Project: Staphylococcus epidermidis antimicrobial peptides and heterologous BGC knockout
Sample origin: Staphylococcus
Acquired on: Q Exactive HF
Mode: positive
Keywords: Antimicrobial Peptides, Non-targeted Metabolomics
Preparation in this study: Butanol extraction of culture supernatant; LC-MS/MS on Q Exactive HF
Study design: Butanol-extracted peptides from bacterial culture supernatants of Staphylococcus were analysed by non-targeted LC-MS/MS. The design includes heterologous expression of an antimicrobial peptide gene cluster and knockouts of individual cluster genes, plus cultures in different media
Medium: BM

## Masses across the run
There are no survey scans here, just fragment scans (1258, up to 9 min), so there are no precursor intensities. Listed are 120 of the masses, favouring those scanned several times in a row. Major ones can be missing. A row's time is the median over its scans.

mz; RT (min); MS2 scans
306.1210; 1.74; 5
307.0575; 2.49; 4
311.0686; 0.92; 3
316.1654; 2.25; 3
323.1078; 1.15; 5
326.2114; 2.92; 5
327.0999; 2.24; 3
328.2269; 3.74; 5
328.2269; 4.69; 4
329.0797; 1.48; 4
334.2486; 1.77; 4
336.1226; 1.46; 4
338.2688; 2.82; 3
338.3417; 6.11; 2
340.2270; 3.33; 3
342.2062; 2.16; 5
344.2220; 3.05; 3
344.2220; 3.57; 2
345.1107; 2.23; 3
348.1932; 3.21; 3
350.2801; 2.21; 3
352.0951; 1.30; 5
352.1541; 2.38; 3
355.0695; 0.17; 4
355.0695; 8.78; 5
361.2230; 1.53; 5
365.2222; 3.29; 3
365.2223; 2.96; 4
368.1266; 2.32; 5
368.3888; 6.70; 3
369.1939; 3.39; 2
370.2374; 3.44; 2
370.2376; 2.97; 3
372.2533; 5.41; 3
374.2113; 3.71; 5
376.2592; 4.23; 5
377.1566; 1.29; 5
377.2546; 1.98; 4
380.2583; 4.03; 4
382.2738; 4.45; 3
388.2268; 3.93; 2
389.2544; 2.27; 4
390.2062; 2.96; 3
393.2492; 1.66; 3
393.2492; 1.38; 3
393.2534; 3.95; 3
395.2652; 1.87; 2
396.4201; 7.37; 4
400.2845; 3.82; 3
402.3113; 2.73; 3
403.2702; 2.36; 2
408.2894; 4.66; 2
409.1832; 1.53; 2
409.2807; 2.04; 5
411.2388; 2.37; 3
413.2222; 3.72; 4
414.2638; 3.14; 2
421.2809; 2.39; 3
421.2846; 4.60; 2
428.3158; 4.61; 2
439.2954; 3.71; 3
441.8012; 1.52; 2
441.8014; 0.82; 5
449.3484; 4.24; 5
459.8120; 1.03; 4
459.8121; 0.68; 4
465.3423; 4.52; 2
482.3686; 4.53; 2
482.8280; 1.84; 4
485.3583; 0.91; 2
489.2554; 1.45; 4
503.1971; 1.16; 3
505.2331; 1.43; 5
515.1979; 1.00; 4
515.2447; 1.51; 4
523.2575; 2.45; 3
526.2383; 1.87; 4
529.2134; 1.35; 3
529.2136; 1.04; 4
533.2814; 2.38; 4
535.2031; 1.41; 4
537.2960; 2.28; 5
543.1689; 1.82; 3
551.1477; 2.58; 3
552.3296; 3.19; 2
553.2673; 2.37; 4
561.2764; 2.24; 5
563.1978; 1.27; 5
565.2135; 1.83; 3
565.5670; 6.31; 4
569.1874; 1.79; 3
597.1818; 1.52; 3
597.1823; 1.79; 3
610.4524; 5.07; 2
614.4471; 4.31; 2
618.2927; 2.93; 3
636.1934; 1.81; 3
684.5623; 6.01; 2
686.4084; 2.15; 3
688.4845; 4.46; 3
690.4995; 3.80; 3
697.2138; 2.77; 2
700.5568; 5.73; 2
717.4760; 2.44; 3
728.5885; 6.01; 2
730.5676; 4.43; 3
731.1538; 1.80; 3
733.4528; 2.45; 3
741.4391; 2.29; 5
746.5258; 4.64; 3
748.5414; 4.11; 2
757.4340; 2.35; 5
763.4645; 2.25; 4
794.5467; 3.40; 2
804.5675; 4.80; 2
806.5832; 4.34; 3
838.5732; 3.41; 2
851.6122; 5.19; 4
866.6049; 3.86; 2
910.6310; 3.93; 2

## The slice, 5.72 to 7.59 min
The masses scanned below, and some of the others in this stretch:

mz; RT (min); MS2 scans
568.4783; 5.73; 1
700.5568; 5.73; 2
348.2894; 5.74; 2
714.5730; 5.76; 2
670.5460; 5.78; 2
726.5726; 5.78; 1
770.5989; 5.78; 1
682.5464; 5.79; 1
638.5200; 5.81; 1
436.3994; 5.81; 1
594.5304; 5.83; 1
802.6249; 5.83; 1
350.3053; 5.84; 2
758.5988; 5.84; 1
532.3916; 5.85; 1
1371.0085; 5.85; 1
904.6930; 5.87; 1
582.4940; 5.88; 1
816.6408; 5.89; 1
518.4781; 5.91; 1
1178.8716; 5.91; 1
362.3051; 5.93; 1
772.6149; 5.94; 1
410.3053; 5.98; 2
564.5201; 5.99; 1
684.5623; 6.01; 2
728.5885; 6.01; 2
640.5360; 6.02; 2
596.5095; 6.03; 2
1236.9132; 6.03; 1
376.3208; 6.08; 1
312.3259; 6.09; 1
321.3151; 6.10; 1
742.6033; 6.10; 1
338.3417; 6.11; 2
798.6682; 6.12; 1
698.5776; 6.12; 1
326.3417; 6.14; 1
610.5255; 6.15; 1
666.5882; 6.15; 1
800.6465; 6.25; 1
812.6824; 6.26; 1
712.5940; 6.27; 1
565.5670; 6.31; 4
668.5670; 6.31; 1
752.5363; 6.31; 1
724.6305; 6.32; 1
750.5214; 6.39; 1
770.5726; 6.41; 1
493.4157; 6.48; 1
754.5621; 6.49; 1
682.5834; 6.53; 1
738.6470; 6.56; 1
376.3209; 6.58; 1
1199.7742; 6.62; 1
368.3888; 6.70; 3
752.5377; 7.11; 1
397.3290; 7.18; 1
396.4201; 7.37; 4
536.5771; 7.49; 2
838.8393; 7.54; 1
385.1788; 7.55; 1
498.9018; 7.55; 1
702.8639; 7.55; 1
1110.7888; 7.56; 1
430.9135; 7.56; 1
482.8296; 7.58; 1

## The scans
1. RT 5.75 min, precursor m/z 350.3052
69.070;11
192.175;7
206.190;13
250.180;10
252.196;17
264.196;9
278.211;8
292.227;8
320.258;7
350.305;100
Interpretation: C22H40NO2+; most likely C22H39NO2 as [M+H]+. No structure assigned.
Peaks: 69.070 C5H9+ | 192.175 C13H22N+ | 206.190 C14H24N+ | 250.180 C15H24NO2+ | 252.196 C15H26NO2+ (loss of C7H14) | 264.196 C16H26NO2+ (loss of C6H14) | 292.227 C18H30NO2+ (loss of C4H10) | 350.305 C22H40NO2+ (precursor)

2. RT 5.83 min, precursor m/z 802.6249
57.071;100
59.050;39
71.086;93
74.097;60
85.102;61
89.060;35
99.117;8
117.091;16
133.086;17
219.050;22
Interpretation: Composition C41H88NO13+; not identified further.
Peaks: 57.071 C4H9+ | 59.050 C3H7O+ | 71.086 C5H11+ | 85.102 C6H13+ | 89.060 C4H9O2+ | 99.117 C7H15+ | 117.091 C6H13O2+ | 133.086 C6H13O3+ | 219.050 C8H11O7+

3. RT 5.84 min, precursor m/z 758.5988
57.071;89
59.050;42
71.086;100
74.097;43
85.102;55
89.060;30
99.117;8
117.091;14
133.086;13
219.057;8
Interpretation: Composition C39H84NO12+; not identified further.
Peaks: 57.071 C4H9+ | 59.050 C3H7O+ | 71.086 C5H11+ | 85.102 C6H13+ | 89.060 C4H9O2+ | 99.117 C7H15+ | 117.091 C6H13O2+ | 133.086 C6H13O3+

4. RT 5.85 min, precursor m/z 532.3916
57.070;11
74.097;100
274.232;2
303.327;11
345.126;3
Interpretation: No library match. Formula: undetermined. Low-mass fragments fit 74.097 C4H12N+, 57.070 C4H9+.

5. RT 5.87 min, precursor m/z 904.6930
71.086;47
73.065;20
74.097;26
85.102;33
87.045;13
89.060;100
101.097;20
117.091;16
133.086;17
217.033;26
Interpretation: Composition C46H98NO15+; not identified further.
Peaks: 71.086 C5H11+ | 73.065 C4H9O+ | 85.102 C6H13+ | 87.045 C4H7O2+ | 89.060 C4H9O2+ | 101.097 C6H13O+ | 117.091 C6H13O2+ | 133.086 C6H13O3+

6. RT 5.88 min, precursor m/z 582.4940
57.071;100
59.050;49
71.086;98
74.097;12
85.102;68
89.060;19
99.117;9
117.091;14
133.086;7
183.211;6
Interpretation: C31H68NO8+; most likely C31H64O8 as [M+NH4]+. No structure assigned. Class: Organooxygen compounds.
Peaks: 57.071 C4H9+ | 59.050 C3H7O+ | 71.086 C5H11+ | 85.102 C6H13+ | 99.117 C7H15+ | 117.091 C6H13O2+ | 183.211 C13H27+
Chance of each structure for C31H64O8 [M+NH4]+: CCCCCCCCCCOCC(C)OCC(C)OCC(C)OCC(C)OCC(C)OCC(C)OCC(C)O (in silico) 0.11 | CCCCCCCCCCCCOCC(C)OCC(C)OCC(C)OCC(C)OCC(C)OCCOCCO 0.06 | CCCCCCCCCCCCCOCC(C)OCC(C)OCC(C)OCC(C)OCCOCCOCCO 0.05 | not listed 0.78

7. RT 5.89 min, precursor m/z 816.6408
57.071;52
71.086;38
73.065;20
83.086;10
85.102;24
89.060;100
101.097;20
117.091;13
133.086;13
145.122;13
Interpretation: C42H90NO13+; most likely C42H86O13 as [M+NH4]+. No structure assigned.
Peaks: 57.071 C4H9+ | 71.086 C5H11+ | 73.065 C4H9O+ | 83.086 C6H11+ | 85.102 C6H13+ | 89.060 C4H9O2+ | 101.097 C6H13O+ | 117.091 C6H13O2+ | 133.086 C6H13O3+ | 145.122 C8H17O2+
Chance of each structure for C42H86O13 [M+NH4]+: CCCCCCCCCCCCCCCCCCOCCOCCOCCOCCOCCOCCOCCOCCOCCOCCOCCOCCO 0.49 | not listed 0.51

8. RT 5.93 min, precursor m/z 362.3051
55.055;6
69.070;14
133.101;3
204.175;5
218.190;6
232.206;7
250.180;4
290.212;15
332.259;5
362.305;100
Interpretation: Composition C23H40NO2+; not identified further.
Peaks: 55.055 C4H7+ | 69.070 C5H9+ | 133.101 C10H13+ | 204.175 C14H22N+ | 232.206 C16H26N+ | 250.180 C15H24NO2+ | 290.212 C18H28NO2+ (loss of C5H12) | 332.259 C21H34NO2+ (loss of C2H6) | 362.305 C23H40NO2+ (precursor)

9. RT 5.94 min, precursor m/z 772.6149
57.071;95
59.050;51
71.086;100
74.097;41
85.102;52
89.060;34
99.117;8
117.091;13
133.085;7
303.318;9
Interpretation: Composition C40H86NO12+; not identified further.
Peaks: 57.071 C4H9+ | 59.050 C3H7O+ | 71.086 C5H11+ | 85.102 C6H13+ | 89.060 C4H9O2+ | 99.117 C7H15+ | 117.091 C6H13O2+ | 133.085 C6H13O3+

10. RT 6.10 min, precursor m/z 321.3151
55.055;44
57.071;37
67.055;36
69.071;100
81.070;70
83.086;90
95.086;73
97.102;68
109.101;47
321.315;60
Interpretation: Composition C22H41O+; not identified further.
Peaks: 55.055 C4H7+ | 57.071 C4H9+ | 67.055 C5H7+ | 69.071 C5H9+ | 81.070 C6H9+ | 83.086 C6H11+ | 95.086 C7H11+ | 97.102 C7H13+ | 109.101 C8H13+ | 321.315 C22H41O+ (precursor)

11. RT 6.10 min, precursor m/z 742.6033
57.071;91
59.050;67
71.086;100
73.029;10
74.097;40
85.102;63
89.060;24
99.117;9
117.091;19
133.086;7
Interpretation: Tentative composition C39H84NO11+.
Peaks: 57.071 C4H9+ | 59.050 C3H7O+ | 71.086 C5H11+ | 73.029 C3H5O2+ | 85.102 C6H13+ | 99.117 C7H15+ | 117.091 C6H13O2+

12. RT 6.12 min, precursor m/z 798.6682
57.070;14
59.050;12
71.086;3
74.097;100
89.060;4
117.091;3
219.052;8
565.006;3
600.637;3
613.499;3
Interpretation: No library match. Formula: undetermined. Low-mass fragments fit 74.097 C4H12N+, 59.050 C3H7O+, 57.070 C4H9+.

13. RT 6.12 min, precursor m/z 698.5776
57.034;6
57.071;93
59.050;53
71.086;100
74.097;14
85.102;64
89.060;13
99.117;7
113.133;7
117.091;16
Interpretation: [M+NH4]+ of C37H76O10; a weak lead is CCCCCCCCCCCCCOCC(C)OCC(C)OCC(C)OCC(C)OCC(C)OCC(C)OCCOCCOCCO or something close to it.
Peaks: 57.034 C3H5O+ | 57.071 C4H9+ | 59.050 C3H7O+ | 71.086 C5H11+ | 85.102 C6H13+ | 99.117 C7H15+ | 113.133 C8H17+ | 117.091 C6H13O2+

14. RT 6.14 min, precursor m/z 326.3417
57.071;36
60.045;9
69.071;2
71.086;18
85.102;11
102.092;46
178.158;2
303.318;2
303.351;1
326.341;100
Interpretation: C21H44NO+; most likely C21H43NO as [M+H]+. No structure assigned.
Peaks: 57.071 C4H9+ | 60.045 C2H6NO+ | 71.086 C5H11+ | 85.102 C6H13+ | 102.092 C5H12NO+ | 326.341 C21H44NO+ (precursor)
Chance of each structure for C21H43NO [M+H]+: CCCCCCCCCCCCCCCCNC(=O)CC(C)C (in silico) 0.11 | not listed 0.89

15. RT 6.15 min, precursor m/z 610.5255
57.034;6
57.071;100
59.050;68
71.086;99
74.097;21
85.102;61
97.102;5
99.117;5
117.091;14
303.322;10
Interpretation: Composition C33H72NO8+; not identified further.
Peaks: 57.034 C3H5O+ | 57.071 C4H9+ | 59.050 C3H7O+ | 71.086 C5H11+ | 85.102 C6H13+ | 97.102 C7H13+ | 99.117 C7H15+ | 117.091 C6H13O2+

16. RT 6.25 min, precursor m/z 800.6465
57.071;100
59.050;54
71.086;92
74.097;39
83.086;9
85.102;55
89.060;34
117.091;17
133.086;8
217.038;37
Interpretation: Composition C42H90NO12+; not identified further.
Peaks: 57.071 C4H9+ | 59.050 C3H7O+ | 71.086 C5H11+ | 83.086 C6H11+ | 85.102 C6H13+ | 117.091 C6H13O2+

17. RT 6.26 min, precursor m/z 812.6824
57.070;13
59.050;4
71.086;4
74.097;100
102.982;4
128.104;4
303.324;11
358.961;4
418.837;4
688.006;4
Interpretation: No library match. Formula: undetermined. Low-mass fragments fit 74.097 C4H12N+, 57.070 C4H9+.

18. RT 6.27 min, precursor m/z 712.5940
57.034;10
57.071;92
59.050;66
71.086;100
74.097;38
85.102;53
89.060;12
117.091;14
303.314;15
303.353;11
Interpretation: Composition C38H82NO10+; not identified further.
Peaks: 57.034 C3H5O+ | 57.071 C4H9+ | 59.050 C3H7O+ | 71.086 C5H11+ | 85.102 C6H13+ | 117.091 C6H13O2+

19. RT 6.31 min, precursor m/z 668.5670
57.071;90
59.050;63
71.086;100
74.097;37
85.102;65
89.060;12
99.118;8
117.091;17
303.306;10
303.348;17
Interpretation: Composition C36H78NO9+; not identified further.
Peaks: 57.071 C4H9+ | 59.050 C3H7O+ | 71.086 C5H11+ | 85.102 C6H13+ | 99.118 C7H15+ | 117.091 C6H13O2+ | 303.306 C22H39+

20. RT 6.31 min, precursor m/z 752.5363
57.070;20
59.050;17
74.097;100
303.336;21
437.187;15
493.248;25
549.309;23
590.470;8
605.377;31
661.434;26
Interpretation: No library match. Formula: undetermined. Low-mass fragments fit 74.097 C4H12N+, 59.050 C3H7O+, 57.070 C4H9+.

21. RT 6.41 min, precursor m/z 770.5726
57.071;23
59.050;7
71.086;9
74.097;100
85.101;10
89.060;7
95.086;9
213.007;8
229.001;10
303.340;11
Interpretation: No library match. Formula: undetermined. Low-mass fragments fit 95.086 C7H11+, 89.060 C4H9O2+, 85.101 C6H13+, 74.097 C4H12N+, 71.086 C5H11+.

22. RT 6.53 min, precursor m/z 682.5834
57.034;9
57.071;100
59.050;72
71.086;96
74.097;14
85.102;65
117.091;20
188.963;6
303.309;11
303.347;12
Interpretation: C37H80NO9+; most likely C37H76O9 as [M+NH4]+. No structure assigned.
Peaks: 57.034 C3H5O+ | 57.071 C4H9+ | 59.050 C3H7O+ | 71.086 C5H11+ | 85.102 C6H13+ | 117.091 C6H13O2+
Chance of each structure for C37H76O9 [M+NH4]+: CCCCCCCCCCCCCOCC(C)OCC(C)OCC(C)OCC(C)OCC(C)OCC(C)OCC(C)OCC(C)O (in silico) 0.13 | CCCCCCCCCCCCCCCOCC(C)OCC(C)OCC(C)OCC(C)OCC(C)OCC(C)OCCOCCO 0.06 | not listed 0.81

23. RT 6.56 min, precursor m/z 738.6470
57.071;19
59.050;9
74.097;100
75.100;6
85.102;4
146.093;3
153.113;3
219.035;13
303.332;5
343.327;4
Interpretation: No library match. Formula: undetermined. Low-mass fragments fit 74.097 C4H12N+, 59.050 C3H7O+.

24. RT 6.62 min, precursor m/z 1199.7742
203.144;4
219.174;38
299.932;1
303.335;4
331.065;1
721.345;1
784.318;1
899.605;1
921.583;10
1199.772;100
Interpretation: Best structure, with high confidence: Antioxidant 1010, CC(C)(C)c1cc(CCC(=O)OCC(COC(=O)CCc2cc(C(C)(C)C)c(O)c(C(C)(C)C)c2)(COC(=O)CCc2cc(C(C)(C)C)c(O)c(C(C)(C)C)c2)COC(=O)CCc2cc(C(C)(C)C)c(O)c(C(C)(C)C)c2)cc(C(C)(C)C)c1O (C73H108O12, [M+Na]+).
Peaks: 203.144 C14H19O+ | 219.174 C15H23O+ from *Cc1cc(C(C)(C)C)c(O)c(C(C)(C)C)c1 | 1199.772 C73H108NaO12+ (precursor)
Chance of each structure for C73H108O12 [M+Na]+: Antioxidant 1010, CC(C)(C)c1cc(CCC(=O)OCC(COC(=O)CCc2cc(C(C)(C)C)c(O)c(C(C)(C)C)c2)(COC(=O)CCc2cc(C(C)(C)C)c(O)c(C(C)(C)C)c2)COC(=O)CCc2cc(C(C)(C)C)c(O)c(C(C)(C)C)c2)cc(C(C)(C)C)c1O 0.92 | not listed 0.08

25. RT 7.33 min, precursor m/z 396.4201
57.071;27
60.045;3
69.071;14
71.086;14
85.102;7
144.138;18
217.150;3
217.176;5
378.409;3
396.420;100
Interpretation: Composition C26H54NO+; not identified further.
Peaks: 57.071 C4H9+ | 60.045 C2H6NO+ | 69.071 C5H9+ | 71.086 C5H11+ | 85.102 C6H13+ | 144.138 C8H18NO+ | 396.420 C26H54NO+ (precursor)

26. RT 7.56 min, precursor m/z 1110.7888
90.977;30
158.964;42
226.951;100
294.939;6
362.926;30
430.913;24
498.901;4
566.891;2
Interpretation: Likely salt cluster ion.

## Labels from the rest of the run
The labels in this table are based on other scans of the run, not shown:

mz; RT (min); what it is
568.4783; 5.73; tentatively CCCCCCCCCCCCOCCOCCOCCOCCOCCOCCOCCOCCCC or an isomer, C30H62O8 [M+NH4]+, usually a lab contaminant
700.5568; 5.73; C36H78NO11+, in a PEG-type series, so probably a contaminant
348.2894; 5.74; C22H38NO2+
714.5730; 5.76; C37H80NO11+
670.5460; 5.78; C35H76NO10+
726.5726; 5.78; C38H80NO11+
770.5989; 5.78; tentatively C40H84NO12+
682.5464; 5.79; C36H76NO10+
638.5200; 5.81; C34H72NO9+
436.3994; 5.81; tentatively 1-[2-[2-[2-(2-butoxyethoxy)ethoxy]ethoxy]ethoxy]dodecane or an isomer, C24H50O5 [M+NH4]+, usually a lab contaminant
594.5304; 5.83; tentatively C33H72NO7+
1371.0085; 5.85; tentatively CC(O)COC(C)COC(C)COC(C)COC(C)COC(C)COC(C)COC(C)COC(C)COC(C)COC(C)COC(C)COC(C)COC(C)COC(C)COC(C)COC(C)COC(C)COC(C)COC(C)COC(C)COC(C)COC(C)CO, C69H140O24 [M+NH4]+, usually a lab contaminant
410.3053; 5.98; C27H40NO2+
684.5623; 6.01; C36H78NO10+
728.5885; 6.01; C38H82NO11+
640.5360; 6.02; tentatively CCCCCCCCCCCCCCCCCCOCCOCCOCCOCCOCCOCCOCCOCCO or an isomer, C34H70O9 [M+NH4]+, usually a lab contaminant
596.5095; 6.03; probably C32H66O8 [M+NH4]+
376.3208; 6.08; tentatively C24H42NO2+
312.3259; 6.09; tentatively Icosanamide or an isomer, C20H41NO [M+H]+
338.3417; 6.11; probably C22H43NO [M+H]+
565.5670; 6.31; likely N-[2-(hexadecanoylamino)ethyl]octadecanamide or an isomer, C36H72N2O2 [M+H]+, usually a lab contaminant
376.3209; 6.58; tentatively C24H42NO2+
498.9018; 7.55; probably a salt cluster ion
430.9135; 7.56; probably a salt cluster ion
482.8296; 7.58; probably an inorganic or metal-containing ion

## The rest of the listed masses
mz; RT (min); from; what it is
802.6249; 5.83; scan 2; C41H88NO13+
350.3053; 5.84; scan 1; probably C22H39NO2 [M+H]+
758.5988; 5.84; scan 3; C39H84NO12+
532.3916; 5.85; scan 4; no label
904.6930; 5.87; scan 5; C46H98NO15+
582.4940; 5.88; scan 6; probably C31H64O8 [M+NH4]+
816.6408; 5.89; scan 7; probably C42H86O13 [M+NH4]+
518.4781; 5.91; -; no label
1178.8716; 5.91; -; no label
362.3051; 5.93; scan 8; C23H40NO2+
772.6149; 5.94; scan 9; C40H86NO12+
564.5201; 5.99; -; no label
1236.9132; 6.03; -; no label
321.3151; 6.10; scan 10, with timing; probably [M+H-NH3]+ of the molecule that gives 338.3417 (C22H43NO)
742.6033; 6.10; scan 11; tentatively C39H84NO11+
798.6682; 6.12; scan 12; no label
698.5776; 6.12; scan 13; tentatively CCCCCCCCCCCCCOCC(C)OCC(C)OCC(C)OCC(C)OCC(C)OCC(C)OCCOCCOCCO or an isomer, C37H76O10 [M+NH4]+, usually a lab contaminant
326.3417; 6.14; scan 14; probably C21H43NO [M+H]+
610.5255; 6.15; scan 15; C33H72NO8+
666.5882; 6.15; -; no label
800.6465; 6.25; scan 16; C42H90NO12+
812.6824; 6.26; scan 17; no label
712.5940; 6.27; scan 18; C38H82NO10+
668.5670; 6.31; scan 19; C36H78NO9+
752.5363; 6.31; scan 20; no label
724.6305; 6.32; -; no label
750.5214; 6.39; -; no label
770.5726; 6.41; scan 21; no label
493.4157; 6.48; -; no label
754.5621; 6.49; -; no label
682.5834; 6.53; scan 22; probably C37H76O9 [M+NH4]+
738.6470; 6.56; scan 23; no label
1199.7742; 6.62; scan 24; Antioxidant 1010, C73H108O12 [M+Na]+, usually a lab contaminant
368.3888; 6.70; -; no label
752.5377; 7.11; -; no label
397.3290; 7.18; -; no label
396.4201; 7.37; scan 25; C26H54NO+
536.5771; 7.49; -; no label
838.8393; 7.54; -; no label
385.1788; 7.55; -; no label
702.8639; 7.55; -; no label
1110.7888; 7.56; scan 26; probably a salt cluster ion

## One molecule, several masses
- At 6.11 min, 2 masses probably come from one molecule, C22H43NO: 338.3417 [M+H]+ and 321.3151 [M+H-NH3]+.